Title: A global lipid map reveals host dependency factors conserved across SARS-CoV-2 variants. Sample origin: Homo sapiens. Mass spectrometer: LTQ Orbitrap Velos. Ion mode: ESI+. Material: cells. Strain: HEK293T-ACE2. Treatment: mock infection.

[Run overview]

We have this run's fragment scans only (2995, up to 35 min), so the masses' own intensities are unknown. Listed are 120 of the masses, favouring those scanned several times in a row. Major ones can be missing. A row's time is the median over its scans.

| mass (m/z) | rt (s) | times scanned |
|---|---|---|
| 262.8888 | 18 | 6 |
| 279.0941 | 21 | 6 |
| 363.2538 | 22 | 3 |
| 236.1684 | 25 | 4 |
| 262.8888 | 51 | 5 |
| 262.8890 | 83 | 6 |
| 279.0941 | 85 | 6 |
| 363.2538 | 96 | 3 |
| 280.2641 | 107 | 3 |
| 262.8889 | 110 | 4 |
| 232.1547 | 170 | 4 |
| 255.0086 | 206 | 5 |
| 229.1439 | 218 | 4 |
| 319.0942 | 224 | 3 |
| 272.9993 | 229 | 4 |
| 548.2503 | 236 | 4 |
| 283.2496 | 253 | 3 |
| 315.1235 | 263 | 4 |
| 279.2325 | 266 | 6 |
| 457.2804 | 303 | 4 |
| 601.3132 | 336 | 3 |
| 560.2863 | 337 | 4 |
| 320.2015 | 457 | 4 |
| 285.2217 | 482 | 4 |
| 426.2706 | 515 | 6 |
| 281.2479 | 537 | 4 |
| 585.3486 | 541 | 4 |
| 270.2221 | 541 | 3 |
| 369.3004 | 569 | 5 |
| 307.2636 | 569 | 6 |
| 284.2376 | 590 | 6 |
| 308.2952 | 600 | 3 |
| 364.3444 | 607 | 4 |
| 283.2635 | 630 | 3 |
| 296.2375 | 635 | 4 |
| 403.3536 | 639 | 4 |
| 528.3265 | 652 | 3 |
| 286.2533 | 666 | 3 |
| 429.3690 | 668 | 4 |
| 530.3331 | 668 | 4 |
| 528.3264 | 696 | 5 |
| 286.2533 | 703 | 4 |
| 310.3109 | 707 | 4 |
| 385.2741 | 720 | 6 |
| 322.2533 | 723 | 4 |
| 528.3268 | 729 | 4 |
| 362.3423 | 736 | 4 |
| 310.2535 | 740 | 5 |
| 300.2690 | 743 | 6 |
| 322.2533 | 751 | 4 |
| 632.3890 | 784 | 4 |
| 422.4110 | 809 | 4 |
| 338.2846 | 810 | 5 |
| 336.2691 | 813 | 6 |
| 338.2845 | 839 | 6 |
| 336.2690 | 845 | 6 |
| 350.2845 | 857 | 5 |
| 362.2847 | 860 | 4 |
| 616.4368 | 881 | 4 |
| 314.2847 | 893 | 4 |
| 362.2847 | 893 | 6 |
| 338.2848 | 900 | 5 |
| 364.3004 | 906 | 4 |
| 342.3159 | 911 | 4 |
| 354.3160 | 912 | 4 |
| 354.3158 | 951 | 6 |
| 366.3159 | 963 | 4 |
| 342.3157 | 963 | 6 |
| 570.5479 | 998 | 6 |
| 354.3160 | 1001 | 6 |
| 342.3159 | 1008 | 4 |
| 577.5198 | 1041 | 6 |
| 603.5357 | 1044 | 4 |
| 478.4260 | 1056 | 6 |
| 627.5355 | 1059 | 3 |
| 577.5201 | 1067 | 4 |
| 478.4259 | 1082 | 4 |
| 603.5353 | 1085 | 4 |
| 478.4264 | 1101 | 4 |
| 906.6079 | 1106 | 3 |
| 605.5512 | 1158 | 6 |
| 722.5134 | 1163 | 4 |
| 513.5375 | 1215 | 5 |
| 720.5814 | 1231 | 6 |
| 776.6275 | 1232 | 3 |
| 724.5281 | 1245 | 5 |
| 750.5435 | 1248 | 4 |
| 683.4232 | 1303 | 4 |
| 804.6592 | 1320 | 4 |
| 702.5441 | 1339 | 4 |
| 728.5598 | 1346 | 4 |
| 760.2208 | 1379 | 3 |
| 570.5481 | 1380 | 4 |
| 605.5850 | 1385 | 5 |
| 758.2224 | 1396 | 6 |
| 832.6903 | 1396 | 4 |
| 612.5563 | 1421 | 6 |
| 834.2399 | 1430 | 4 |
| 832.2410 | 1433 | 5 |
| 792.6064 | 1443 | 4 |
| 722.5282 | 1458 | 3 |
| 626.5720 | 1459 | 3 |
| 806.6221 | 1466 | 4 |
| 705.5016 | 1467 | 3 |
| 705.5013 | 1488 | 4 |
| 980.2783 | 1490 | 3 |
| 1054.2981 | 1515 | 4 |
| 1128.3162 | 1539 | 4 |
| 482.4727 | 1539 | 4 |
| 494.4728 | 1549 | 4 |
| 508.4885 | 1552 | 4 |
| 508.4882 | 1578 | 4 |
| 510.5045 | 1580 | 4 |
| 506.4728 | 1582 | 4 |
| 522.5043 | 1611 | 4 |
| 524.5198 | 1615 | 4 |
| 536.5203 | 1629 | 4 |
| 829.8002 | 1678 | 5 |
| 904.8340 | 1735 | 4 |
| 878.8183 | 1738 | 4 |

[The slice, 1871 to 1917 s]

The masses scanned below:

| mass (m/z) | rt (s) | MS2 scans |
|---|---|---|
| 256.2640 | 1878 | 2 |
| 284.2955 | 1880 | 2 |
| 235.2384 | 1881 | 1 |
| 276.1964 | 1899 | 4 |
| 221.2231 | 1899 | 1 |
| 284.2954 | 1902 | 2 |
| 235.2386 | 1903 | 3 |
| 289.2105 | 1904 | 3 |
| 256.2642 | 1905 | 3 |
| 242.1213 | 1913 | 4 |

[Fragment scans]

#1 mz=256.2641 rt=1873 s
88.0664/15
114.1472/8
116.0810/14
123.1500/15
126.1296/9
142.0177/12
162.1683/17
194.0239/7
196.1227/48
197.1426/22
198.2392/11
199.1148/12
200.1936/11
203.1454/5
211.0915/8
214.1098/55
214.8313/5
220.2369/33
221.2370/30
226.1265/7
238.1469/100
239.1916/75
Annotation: Best ion formula, uncertain: C16H34NO+. This scan alone may not settle the call. Some main peaks are unassigned, so the spectrum may be mixed.

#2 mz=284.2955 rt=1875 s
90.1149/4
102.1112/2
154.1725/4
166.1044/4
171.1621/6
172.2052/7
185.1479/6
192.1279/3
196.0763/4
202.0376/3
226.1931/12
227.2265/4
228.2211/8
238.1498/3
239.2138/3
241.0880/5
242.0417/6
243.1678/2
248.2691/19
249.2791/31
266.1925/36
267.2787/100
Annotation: Best ion formula, uncertain: C18H38NO+. Some main peaks are unassigned, so the spectrum may be mixed.

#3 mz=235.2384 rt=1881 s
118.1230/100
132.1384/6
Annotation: Best ion formula, uncertain: C12H31N2O2+. Confidence 0.71.
Fragment ions:
- m/z 118.1230 C6H16NO+
- m/z 132.1384 C7H18NO+

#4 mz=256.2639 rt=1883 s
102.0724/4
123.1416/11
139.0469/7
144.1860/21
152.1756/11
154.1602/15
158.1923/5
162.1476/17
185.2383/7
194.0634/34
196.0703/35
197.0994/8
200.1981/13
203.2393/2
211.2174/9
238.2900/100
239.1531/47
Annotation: Best ion formula, uncertain: C16H34NO+. Some main peaks are unassigned, so the spectrum may be mixed.

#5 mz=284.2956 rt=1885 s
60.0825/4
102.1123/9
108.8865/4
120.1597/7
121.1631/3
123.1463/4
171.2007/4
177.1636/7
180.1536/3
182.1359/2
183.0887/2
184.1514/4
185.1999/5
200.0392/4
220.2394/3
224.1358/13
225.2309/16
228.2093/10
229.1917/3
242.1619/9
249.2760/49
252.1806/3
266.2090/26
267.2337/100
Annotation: Best ion formula, uncertain: C18H38NO+. Some main peaks are unassigned, so the spectrum may be mixed.

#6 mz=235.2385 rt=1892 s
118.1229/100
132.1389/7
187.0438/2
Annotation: Best ion formula, uncertain: C12H31N2O2+. Confidence 0.72.
Fragment ions:
- m/z 118.1229 C6H16NO+
- m/z 132.1389 C7H18NO+

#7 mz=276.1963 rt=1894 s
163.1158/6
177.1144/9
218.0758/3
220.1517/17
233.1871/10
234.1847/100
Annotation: Best ion formula, uncertain: C17H26NO2+.

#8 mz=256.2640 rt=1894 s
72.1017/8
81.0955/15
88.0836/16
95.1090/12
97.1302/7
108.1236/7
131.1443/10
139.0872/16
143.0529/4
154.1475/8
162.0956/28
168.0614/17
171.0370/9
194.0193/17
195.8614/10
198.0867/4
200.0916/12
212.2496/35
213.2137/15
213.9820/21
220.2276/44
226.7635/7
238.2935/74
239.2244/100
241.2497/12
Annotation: Best ion formula, uncertain: C16H34NO+. Some main peaks are unassigned, so the spectrum may be mixed.

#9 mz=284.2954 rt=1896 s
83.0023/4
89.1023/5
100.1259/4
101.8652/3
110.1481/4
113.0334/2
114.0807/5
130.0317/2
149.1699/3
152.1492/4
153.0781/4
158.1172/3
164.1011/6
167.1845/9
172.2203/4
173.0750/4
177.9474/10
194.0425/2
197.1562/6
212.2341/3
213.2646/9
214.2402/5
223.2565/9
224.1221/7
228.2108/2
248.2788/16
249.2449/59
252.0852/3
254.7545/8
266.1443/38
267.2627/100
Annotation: Best ion formula, uncertain: C18H38NO+. Some main peaks are unassigned, so the spectrum may be mixed.

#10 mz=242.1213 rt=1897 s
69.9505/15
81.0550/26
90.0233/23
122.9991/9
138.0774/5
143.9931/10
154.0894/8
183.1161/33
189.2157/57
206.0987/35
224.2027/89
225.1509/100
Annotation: Best ion formula, uncertain: C12H20NO2S+. This scan alone may not settle the call. Some main peaks are unassigned, so the spectrum may be mixed.

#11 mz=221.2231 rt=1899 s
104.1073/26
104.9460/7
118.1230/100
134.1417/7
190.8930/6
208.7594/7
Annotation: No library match. Formula: undetermined. By mass alone: 118.1230 C6H16NO+, 104.1073 C5H14NO+.

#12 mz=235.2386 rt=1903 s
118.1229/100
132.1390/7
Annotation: Best ion formula, uncertain: C12H31N2O2+. This scan alone may not settle the call. Confidence 0.87.
Fragment ions:
- m/z 118.1229 C6H16NO+
- m/z 132.1390 C7H18NO+

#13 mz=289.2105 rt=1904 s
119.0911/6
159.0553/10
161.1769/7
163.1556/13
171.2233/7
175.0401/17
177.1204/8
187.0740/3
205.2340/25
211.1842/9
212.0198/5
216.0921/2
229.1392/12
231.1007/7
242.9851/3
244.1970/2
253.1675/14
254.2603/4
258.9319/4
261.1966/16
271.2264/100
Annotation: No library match. Formula: undetermined. By mass alone: 161.1769 C7H21N4+.

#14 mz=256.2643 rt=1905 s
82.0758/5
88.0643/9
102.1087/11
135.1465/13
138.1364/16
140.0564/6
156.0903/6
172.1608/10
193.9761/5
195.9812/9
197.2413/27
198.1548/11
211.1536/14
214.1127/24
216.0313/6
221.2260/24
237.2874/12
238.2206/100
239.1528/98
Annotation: Best ion formula, uncertain: C16H34NO+. This scan alone may not settle the call. Some main peaks are unassigned, so the spectrum may be mixed.

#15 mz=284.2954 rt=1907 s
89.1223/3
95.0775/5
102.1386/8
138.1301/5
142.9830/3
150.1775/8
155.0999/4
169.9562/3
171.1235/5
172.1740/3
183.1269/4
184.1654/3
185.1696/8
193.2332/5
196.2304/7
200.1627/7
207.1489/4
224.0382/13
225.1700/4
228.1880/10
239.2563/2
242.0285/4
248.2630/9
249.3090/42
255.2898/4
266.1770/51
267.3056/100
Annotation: Best ion formula, uncertain: C18H38NO+. Some main peaks are unassigned, so the spectrum may be mixed.

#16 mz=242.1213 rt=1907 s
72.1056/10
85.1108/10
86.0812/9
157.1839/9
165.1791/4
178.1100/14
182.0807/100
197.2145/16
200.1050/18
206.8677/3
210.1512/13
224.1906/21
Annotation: Best ion formula, uncertain: C12H20NO2S+. This scan alone may not settle the call. Some main peaks are unassigned, so the spectrum may be mixed.

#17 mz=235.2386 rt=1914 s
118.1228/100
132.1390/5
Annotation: Best ion formula, uncertain: C12H31N2O2+. This scan alone may not settle the call. Confidence 0.80.
Fragment ions:
- m/z 118.1228 C6H16NO+
- m/z 132.1390 C7H18NO+

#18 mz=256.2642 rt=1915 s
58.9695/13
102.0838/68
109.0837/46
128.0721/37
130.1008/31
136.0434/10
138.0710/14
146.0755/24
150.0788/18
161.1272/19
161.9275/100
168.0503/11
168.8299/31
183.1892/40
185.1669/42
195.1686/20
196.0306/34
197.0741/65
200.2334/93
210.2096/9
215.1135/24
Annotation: Best ion formula, uncertain: C16H34NO+. This scan alone may not settle the call. Some main peaks are unassigned, so the spectrum may be mixed.

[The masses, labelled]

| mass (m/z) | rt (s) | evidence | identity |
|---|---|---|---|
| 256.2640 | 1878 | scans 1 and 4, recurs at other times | tentatively C16H34NO+ (the spectrum may be mixed) (perhaps background, or a peak's tail) |
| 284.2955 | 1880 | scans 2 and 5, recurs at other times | tentatively C18H38NO+ (the spectrum may be mixed) (perhaps background, or a peak's tail) |
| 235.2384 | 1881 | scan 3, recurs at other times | tentatively C12H31N2O2+ (perhaps background, or a peak's tail) |
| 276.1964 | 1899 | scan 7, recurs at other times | tentatively C17H26NO2+ (perhaps background, or a peak's tail) |
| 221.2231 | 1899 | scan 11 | unknown |
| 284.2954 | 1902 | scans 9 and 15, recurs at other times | tentatively C18H38NO+ (the spectrum may be mixed) (perhaps background, or a peak's tail) |
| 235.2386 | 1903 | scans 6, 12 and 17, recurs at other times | tentatively C12H31N2O2+ (perhaps background, or a peak's tail) |
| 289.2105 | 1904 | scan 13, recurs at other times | unknown (perhaps background, or a peak's tail) |
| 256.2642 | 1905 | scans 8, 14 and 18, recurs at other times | tentatively C16H34NO+ (the spectrum may be mixed) (perhaps background, or a peak's tail) |
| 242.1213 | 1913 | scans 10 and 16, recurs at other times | tentatively C12H20NO2S+ (the spectrum may be mixed) (perhaps background, or a peak's tail) |